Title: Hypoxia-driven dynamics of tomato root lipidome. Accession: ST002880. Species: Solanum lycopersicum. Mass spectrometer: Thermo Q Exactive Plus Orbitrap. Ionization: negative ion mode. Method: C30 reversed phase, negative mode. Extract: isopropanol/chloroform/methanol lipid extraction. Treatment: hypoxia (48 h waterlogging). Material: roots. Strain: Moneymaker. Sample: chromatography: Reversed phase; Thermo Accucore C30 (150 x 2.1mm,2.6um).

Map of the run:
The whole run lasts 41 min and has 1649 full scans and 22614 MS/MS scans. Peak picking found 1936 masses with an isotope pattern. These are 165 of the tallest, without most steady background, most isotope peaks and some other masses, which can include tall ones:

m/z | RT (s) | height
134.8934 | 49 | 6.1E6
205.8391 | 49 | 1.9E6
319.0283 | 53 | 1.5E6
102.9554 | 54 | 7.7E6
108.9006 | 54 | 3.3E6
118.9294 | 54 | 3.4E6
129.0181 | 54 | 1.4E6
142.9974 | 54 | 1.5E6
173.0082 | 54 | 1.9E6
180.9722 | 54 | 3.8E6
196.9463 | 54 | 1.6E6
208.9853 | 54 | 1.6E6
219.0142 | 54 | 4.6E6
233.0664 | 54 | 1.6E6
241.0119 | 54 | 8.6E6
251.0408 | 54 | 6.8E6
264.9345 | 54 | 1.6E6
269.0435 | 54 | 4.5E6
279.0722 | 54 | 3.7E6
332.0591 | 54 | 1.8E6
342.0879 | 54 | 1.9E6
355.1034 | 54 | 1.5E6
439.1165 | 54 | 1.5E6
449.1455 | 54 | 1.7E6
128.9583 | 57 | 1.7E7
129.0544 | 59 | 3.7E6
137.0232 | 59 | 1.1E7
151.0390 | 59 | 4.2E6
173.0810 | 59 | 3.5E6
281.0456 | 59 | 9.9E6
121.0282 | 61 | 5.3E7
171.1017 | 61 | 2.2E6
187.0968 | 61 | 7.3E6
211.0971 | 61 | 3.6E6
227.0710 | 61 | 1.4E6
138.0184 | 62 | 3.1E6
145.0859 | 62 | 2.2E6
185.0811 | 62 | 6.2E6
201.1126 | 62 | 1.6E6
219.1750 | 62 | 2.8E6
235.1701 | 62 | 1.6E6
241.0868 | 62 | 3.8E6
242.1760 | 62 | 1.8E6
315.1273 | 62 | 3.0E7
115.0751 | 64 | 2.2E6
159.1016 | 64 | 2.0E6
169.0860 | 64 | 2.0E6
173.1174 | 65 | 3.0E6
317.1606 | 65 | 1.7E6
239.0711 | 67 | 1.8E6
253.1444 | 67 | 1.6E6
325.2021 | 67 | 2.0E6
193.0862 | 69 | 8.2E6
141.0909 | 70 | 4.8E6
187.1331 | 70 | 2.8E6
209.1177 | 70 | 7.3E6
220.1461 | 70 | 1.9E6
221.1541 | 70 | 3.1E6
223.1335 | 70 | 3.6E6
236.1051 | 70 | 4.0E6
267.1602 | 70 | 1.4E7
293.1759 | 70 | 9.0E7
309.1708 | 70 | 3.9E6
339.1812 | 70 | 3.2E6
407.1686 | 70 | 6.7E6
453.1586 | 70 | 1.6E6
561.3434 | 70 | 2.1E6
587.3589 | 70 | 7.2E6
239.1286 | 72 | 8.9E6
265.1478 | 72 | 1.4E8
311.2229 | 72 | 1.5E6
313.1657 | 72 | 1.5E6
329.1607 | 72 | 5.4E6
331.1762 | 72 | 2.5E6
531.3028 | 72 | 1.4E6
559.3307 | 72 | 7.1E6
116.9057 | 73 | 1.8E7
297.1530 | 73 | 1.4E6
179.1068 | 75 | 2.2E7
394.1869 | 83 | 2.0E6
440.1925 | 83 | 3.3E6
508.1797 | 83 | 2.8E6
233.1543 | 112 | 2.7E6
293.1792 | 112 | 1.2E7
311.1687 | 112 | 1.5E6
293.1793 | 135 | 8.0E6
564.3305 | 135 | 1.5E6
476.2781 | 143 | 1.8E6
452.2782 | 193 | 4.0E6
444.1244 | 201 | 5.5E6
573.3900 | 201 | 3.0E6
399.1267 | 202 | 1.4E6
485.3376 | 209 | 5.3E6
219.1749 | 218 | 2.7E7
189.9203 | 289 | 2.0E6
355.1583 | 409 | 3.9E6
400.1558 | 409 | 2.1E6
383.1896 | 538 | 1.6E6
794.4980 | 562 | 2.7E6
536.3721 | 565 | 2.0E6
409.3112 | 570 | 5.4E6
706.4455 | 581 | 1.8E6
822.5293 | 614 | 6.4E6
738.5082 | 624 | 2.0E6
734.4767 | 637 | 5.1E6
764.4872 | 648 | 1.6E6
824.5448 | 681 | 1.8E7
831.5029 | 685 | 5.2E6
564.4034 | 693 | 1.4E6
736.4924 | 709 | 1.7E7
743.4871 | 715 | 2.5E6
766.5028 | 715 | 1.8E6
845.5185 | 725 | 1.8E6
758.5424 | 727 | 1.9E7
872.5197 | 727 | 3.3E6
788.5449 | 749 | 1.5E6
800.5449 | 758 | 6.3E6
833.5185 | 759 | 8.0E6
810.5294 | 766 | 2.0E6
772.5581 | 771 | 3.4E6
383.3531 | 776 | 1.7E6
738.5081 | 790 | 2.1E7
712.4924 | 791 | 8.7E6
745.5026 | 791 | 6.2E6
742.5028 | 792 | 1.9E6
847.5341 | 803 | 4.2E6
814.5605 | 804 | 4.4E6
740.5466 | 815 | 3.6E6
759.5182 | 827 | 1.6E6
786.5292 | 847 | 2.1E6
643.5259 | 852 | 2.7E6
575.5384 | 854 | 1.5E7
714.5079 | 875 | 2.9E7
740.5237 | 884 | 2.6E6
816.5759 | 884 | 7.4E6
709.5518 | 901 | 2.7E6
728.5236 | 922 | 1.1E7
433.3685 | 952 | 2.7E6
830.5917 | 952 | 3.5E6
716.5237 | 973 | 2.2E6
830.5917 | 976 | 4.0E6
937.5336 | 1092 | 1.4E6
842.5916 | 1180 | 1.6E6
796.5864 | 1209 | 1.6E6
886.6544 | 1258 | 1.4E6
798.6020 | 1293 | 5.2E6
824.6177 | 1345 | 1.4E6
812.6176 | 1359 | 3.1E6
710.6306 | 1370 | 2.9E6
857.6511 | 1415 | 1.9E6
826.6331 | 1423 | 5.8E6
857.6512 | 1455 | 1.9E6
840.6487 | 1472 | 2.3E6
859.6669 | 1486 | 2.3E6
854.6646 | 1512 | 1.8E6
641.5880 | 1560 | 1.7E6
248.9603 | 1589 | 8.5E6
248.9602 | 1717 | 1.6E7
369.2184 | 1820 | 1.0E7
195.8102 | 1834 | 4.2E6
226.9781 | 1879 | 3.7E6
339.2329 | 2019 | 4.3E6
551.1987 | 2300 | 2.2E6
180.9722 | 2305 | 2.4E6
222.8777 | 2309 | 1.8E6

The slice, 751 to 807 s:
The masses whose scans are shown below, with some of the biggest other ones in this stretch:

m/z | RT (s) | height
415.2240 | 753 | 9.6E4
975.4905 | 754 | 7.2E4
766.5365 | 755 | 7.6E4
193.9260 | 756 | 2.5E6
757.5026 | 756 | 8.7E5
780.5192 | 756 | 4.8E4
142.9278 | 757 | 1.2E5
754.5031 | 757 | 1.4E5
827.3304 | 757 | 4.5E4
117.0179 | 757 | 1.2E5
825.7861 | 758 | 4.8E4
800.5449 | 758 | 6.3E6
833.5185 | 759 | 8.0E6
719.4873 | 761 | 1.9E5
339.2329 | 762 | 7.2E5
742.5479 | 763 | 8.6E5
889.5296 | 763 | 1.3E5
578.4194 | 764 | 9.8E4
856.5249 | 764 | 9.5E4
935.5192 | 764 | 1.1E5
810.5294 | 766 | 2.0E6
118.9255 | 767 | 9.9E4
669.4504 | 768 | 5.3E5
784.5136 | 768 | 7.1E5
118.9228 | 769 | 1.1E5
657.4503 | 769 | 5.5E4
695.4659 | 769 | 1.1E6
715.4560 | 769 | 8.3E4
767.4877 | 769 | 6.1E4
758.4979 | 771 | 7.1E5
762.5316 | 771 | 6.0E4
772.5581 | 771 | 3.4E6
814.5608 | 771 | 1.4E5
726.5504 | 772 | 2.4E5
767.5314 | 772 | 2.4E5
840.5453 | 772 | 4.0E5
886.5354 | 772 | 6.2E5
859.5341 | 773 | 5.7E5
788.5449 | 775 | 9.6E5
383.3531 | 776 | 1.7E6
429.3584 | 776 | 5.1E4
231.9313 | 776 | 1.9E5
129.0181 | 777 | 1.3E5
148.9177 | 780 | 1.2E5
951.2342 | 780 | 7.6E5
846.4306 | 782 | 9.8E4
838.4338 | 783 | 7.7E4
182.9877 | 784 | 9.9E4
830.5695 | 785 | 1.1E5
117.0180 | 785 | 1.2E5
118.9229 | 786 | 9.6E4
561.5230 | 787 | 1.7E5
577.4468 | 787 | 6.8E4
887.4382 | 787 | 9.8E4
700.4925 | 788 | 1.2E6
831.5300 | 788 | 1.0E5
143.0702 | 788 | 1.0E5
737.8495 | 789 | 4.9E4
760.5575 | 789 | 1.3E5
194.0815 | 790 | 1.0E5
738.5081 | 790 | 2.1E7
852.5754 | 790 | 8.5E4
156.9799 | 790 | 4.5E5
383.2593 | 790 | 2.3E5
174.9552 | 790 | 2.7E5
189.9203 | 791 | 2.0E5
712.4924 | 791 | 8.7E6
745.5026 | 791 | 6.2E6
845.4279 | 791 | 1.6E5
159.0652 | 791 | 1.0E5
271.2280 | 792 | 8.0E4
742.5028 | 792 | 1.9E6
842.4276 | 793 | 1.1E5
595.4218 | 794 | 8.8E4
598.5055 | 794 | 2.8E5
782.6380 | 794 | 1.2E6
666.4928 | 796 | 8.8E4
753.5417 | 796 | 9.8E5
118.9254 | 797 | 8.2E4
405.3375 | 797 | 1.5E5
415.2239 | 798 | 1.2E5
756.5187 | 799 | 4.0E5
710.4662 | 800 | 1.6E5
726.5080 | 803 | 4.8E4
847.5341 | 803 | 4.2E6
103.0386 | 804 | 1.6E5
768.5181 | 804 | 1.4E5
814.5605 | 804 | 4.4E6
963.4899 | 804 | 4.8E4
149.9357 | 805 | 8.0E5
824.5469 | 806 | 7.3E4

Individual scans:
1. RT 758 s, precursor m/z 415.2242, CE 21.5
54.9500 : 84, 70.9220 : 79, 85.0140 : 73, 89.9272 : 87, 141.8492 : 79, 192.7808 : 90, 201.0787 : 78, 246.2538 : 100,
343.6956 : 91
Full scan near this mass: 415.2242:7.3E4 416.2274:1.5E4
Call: Ion formula probably C23H31N2O5-. Another ion of the same compound would help confirm this. Some main peaks are unassigned, so the spectrum may be mixed.

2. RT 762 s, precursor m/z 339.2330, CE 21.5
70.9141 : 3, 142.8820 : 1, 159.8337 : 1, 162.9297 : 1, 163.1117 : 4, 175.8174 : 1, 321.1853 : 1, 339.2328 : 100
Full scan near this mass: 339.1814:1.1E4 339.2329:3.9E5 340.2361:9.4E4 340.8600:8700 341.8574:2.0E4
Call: Ion formula probably C23H31O2-.

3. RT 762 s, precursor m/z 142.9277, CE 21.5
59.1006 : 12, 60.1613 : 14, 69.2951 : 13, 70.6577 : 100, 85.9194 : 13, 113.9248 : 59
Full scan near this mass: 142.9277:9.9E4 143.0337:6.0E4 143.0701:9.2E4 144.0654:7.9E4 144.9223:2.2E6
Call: Reads as inorganic or metal-containing ion. This scan alone may not settle the call. (p = 0.78) The spectrum may be mixed.

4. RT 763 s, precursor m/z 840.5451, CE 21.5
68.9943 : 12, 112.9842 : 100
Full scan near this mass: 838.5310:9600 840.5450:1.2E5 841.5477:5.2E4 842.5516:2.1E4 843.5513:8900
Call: Ion formula probably C43H77F3NO11-. Another ion of the same compound would help confirm this.

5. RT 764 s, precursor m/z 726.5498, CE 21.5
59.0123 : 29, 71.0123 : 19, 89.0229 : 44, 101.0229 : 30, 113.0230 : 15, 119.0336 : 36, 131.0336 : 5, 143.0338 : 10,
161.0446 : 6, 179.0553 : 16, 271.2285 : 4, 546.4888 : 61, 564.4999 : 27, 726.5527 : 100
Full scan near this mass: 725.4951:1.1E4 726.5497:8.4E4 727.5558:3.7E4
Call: Ion formula probably C41H76NO9-.

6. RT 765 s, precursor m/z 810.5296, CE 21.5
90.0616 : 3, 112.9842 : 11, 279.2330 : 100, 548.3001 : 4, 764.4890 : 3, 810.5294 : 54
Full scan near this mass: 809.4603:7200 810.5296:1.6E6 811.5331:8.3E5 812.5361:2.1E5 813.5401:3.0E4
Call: Probably PS 38:4, C44H78NO10P, as [M-H]-. (p = 0.86).
Peaks: 810.5294 = C44H77NO10P- (precursor); 548.3001 = C26H47NO9P-; 279.2330 = C18H31O2-

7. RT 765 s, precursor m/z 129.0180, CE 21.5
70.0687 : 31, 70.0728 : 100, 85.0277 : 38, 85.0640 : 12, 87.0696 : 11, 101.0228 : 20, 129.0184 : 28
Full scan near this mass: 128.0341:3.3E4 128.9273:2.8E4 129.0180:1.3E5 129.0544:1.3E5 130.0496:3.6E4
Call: Reads as inorganic or metal-containing ion. This scan alone may not settle the call. (p = 0.78) The spectrum may be mixed.

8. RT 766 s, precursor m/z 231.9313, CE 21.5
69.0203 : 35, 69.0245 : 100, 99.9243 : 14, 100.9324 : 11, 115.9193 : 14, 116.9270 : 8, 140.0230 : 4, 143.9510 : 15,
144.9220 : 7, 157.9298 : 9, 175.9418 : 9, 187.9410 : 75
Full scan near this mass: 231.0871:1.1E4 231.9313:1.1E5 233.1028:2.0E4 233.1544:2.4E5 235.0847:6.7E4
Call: Reads as inorganic or metal-containing ion. (p = 0.80)

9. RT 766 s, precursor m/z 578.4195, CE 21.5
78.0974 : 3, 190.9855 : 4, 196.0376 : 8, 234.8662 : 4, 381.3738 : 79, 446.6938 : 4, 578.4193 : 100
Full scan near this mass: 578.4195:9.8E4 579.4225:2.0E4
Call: Probably LPE 25:0, C30H62NO7P, as [M-H]-. (p = 0.72).
Peaks: 578.4193 = C30H61NO7P- (precursor); 381.3738 = C25H49O2-; 196.0376 = C5H11NO5P-

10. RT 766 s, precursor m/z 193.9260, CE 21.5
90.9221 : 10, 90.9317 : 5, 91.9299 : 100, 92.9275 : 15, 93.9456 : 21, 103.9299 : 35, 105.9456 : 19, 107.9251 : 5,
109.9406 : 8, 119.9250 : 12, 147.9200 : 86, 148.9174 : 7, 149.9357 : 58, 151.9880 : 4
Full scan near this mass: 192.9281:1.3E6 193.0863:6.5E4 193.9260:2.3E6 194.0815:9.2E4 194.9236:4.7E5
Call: Reads as inorganic or metal-containing ion. (p = 0.80)

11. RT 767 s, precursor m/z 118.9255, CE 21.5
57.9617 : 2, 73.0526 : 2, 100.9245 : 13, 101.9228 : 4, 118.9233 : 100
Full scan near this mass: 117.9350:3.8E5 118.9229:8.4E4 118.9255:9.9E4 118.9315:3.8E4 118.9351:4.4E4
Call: Reads as inorganic or metal-containing ion. (p = 0.65) The spectrum may be mixed.

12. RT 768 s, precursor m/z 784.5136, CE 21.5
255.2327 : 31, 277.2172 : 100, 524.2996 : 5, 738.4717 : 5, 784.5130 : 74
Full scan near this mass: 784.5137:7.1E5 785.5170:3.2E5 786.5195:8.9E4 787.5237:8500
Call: Probably PS 36:3, C42H76NO10P, as [M-H]-. (p = 0.85).
Peaks: 784.5130 = C42H75NO10P- (precursor); 738.4717 = C40H69NO9P- (loss of C2H6O); 524.2996 = C24H47NO9P-; 277.2172 = C18H29O2-; 255.2327 = C16H31O2-

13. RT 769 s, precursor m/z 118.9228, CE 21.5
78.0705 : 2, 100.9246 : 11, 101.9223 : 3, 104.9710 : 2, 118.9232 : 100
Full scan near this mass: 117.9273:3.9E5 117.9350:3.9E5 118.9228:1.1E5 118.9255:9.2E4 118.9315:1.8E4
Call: Reads as inorganic or metal-containing ion. (p = 0.65) The spectrum may be mixed.

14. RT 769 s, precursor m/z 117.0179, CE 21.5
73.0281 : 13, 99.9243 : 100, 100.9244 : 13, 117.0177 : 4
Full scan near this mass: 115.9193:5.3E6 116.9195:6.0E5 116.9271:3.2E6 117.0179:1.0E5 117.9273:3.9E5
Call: Reads as inorganic or metal-containing ion. (p = 0.80) The spectrum may be mixed.

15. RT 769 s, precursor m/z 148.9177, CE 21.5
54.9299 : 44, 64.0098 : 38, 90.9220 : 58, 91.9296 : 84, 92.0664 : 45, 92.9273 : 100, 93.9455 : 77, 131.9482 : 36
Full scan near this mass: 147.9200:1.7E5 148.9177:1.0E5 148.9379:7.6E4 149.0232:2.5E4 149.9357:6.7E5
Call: Reads as inorganic or metal-containing ion. (p = 0.80) The spectrum may be mixed.

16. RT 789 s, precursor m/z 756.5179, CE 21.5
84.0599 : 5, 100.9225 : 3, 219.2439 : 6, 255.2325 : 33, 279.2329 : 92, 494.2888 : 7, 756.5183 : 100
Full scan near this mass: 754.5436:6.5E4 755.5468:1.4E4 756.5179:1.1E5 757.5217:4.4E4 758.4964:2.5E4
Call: C41H75NO9P-; most likely C41H76NO9P as [M-H]-. No structure assigned. (p = 0.84). Class: Glycerophospholipids.
Ranked candidates for C41H76NO9P [M-H]-: CCCCCC=CCC=CCCCCCCCC(=O)OC(COC(=O)CCCCCCCCCCCCCCC)COP(=O)(O)OCCNC(C)=O (in silico) 5%; CCCCCCC=CC=CCCCCCCCC(=O)OCC(COP(=O)(O)OCCNC(=O)CCCCCCCCCCCCCCC)OC(C)=O 4%; CCCCCC=CCC=CCCCCCCCC(=O)OCC(COP(=O)(O)OCCNC(C)=O)OC(=O)CCCCCCCCCCCCCCC (in silico) 3%; CCCCCC=CCC=CCCCCCCCC(=O)OC(COC(C)=O)COP(=O)(O)OCCNC(=O)CCCCCCCCCCCCCCC 3%; none of these 85%
Peaks: 756.5183 = C41H75NO9P- (precursor); 494.2888 = C23H45NO8P-; 279.2329 = C18H31O2-; 255.2325 = C16H31O2-

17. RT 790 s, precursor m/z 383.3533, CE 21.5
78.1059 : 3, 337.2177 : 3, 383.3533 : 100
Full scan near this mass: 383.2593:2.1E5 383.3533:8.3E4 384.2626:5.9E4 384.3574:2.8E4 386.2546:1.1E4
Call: Ion formula probably C24H47O3-. This scan alone may not settle the call. The spectrum may be mixed.

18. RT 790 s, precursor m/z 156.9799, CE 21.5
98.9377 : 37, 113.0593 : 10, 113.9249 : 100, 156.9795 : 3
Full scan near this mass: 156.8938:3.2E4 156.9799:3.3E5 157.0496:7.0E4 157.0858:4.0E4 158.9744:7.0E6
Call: Reads as inorganic or metal-containing ion. (p = 0.80)

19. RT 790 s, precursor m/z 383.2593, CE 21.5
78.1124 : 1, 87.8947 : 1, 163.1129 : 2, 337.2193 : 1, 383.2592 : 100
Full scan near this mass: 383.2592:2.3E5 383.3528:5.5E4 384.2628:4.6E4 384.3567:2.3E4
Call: Ion formula probably C25H35O3-.

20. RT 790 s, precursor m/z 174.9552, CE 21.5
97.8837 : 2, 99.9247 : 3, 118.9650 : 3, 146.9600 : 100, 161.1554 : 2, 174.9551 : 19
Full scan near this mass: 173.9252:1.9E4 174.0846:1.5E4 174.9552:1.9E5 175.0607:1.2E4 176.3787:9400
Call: Reads as inorganic or metal-containing ion. (p = 0.80)

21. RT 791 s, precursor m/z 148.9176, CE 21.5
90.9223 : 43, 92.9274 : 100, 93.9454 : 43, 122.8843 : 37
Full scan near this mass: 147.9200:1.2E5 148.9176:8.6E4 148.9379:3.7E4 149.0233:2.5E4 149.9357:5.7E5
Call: Reads as inorganic or metal-containing ion. (p = 0.65)

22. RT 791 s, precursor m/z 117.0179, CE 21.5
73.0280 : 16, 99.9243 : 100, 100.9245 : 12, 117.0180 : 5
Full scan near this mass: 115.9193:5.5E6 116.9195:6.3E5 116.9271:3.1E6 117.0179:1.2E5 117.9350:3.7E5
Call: Reads as inorganic or metal-containing ion. (p = 0.80) The spectrum may be mixed.

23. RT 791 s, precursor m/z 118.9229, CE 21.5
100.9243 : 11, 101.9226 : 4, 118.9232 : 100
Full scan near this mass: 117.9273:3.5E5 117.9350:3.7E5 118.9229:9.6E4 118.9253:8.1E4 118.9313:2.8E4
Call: Reads as inorganic or metal-containing ion. This scan alone may not settle the call. (p = 0.78) The spectrum may be mixed.

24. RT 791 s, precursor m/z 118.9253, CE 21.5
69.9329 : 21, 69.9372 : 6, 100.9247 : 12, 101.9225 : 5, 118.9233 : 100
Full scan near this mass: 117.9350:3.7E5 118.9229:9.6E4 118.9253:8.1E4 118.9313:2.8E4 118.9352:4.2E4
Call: Reads as inorganic or metal-containing ion. (p = 0.80) The spectrum may be mixed.

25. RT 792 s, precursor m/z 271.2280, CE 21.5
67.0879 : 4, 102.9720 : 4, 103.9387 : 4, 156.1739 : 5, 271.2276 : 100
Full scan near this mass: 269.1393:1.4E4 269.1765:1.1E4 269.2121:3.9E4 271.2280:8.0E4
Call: Ion formula probably C16H31O3-.

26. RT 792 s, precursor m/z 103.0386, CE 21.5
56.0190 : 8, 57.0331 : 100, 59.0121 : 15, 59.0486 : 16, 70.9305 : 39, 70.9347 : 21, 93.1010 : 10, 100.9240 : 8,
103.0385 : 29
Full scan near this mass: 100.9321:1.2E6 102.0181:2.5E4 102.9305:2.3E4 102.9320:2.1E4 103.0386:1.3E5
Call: Precursor loses CO2 to 59.0486, CH2O2 to 57.0331.

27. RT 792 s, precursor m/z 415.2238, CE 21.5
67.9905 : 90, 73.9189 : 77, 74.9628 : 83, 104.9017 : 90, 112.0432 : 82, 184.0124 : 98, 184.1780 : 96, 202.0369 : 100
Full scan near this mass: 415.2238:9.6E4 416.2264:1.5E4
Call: Ion formula probably C23H31N2O5-. This scan alone may not settle the call. Some main peaks are unassigned, so the spectrum may be mixed.

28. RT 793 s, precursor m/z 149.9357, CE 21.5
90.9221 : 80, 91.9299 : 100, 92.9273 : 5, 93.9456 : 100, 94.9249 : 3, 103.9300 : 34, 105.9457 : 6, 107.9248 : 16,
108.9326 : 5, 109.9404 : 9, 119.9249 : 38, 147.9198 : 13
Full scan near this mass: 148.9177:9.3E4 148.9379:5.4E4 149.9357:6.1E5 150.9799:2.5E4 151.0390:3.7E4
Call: Reads as inorganic or metal-containing ion. (p = 0.80)

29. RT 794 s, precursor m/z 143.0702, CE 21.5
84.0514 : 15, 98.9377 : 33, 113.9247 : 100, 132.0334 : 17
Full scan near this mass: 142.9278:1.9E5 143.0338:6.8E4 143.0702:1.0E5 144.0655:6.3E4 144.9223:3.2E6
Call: Reads as inorganic or metal-containing ion. This scan alone may not settle the call. (p = 0.78) The spectrum may be mixed.

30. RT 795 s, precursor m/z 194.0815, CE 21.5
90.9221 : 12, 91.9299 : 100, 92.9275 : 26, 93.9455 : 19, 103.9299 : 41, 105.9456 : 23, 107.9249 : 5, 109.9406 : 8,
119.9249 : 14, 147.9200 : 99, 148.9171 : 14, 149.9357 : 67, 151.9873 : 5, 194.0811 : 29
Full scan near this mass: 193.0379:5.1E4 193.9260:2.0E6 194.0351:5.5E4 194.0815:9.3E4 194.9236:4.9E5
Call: Reads as inorganic or metal-containing ion. (p = 0.80) The spectrum may be mixed.

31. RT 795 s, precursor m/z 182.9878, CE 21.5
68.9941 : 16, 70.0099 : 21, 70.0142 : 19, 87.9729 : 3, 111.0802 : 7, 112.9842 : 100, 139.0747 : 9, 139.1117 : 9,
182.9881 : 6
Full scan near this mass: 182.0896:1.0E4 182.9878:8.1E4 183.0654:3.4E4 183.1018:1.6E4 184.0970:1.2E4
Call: Reads as inorganic or metal-containing ion. This scan alone may not settle the call. (p = 0.78)

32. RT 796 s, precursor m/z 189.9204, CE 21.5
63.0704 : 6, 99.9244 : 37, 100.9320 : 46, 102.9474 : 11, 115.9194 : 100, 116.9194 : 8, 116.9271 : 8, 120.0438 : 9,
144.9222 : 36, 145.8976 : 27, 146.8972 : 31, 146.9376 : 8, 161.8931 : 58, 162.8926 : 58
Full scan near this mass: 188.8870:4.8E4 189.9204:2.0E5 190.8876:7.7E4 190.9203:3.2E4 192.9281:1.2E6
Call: Reads as inorganic or metal-containing ion. (p = 0.80)

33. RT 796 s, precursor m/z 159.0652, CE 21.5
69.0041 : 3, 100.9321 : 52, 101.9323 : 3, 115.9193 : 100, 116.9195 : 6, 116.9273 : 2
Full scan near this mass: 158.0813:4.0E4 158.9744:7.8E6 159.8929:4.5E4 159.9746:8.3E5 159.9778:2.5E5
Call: Reads as inorganic or metal-containing ion. (p = 0.80) The spectrum may be mixed.

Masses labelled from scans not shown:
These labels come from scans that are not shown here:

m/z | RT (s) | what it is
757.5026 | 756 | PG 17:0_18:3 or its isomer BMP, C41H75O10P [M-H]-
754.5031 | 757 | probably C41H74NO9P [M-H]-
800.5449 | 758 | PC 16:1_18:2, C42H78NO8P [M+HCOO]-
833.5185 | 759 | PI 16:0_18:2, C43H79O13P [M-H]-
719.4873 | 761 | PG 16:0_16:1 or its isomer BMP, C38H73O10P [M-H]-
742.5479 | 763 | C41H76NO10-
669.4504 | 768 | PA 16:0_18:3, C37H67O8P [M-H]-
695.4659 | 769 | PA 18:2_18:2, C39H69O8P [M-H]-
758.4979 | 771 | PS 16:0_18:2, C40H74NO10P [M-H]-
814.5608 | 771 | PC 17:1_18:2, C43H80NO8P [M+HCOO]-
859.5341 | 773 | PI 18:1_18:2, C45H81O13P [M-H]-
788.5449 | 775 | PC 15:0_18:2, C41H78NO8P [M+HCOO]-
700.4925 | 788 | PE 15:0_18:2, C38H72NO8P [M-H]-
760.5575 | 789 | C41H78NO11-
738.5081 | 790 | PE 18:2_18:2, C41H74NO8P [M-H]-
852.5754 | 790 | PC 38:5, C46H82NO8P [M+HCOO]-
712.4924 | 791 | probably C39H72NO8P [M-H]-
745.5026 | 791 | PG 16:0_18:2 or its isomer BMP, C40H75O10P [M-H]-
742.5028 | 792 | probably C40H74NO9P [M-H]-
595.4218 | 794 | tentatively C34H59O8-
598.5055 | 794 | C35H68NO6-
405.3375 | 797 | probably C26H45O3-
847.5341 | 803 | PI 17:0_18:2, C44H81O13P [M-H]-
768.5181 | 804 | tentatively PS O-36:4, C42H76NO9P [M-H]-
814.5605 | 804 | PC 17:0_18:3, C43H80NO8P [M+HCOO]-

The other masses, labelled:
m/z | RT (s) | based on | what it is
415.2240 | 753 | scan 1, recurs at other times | tentatively C23H31N2O5- (the spectrum may be mixed) (perhaps background, or a peak's tail)
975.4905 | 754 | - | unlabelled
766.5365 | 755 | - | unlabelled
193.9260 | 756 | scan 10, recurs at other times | probably an inorganic or metal-containing ion (perhaps background, or a peak's tail)
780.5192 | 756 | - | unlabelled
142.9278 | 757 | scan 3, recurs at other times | probably an inorganic or metal-containing ion (perhaps background, or a peak's tail)
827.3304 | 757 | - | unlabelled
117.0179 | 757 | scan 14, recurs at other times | probably an inorganic or metal-containing ion (perhaps background, or a peak's tail)
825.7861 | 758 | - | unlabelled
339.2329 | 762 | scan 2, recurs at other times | tentatively C23H31O2- (perhaps background, or a peak's tail)
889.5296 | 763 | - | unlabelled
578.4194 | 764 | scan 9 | likely LPE 25:0, C30H62NO7P [M-H]-
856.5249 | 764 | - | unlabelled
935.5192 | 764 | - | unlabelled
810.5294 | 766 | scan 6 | likely PS 38:4, C44H78NO10P [M-H]-
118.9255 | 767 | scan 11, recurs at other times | probably an inorganic or metal-containing ion (perhaps background, or a peak's tail)
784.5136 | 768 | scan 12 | likely PS 36:3, C42H76NO10P [M-H]-
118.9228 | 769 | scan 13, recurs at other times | probably an inorganic or metal-containing ion (perhaps background, or a peak's tail)
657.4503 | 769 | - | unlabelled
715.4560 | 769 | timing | probably [M+HCOO]- of the molecule that gives 669.4504 (PA 16:0_18:3)
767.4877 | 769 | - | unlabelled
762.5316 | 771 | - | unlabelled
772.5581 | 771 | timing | probably [M+HCOO]- of the molecule that gives 726.5504 (tentatively C41H77NO9)
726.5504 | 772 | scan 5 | tentatively C41H76NO9-, which with 772.5581 and 840.5453 fits [M-H]- of C41H77NO9
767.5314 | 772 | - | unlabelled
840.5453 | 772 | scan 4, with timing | probably [M+CF3COO]- of the molecule that gives 726.5504 (tentatively C41H77NO9)
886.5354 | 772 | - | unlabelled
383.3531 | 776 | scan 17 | tentatively C24H47O3- (the spectrum may be mixed)
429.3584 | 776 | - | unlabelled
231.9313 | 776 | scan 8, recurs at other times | probably an inorganic or metal-containing ion (perhaps background, or a peak's tail)
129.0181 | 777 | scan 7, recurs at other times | probably an inorganic or metal-containing ion (perhaps background, or a peak's tail)
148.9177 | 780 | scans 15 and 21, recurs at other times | probably an inorganic or metal-containing ion (perhaps background, or a peak's tail)
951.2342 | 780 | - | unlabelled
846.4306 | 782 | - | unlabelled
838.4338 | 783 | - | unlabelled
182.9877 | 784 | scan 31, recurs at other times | probably an inorganic or metal-containing ion (perhaps background, or a peak's tail)
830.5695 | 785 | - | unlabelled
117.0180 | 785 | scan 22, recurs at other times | probably an inorganic or metal-containing ion (perhaps background, or a peak's tail)
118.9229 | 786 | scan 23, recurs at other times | probably an inorganic or metal-containing ion (perhaps background, or a peak's tail)
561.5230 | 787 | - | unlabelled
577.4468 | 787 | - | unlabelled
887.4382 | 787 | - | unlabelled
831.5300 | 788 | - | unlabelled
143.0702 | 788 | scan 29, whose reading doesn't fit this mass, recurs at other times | unlabelled (perhaps background, or a peak's tail)
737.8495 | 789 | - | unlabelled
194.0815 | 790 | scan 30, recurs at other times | probably an inorganic or metal-containing ion (perhaps background, or a peak's tail)
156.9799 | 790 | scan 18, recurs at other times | probably an inorganic or metal-containing ion (perhaps background, or a peak's tail)
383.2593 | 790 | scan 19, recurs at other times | tentatively C25H35O3- (perhaps background, or a peak's tail)
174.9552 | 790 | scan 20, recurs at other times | probably an inorganic or metal-containing ion (perhaps background, or a peak's tail)
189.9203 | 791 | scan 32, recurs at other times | probably an inorganic or metal-containing ion (perhaps background, or a peak's tail)
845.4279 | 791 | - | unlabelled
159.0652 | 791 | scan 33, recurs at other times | probably an inorganic or metal-containing ion (perhaps background, or a peak's tail)
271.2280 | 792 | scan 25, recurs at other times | tentatively C16H31O3- (perhaps background, or a peak's tail)
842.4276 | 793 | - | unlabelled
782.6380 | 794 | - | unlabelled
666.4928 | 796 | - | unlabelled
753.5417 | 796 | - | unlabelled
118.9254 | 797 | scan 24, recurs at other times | probably an inorganic or metal-containing ion (perhaps background, or a peak's tail)
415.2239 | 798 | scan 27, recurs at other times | tentatively C23H31N2O5- (the spectrum may be mixed) (perhaps background, or a peak's tail)
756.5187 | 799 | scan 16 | probably C41H76NO9P [M-H]-
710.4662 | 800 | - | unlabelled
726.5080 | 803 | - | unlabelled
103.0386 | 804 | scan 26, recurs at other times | unlabelled (perhaps background, or a peak's tail)
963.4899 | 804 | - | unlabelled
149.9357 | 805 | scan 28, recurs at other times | probably an inorganic or metal-containing ion (perhaps background, or a peak's tail)
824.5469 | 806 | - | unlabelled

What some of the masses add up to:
- At 768 s, 2 masses probably come from one molecule, PA 16:0_18:3 (C37H67O8P): 669.4504 [M-H]- and 715.4560 [M+HCOO]-.
- At 772 s, 3 masses probably come from one molecule, C41H77NO9: 726.5504 [M-H]-, 772.5581 [M+HCOO]- and 840.5453 [M+CF3COO]-.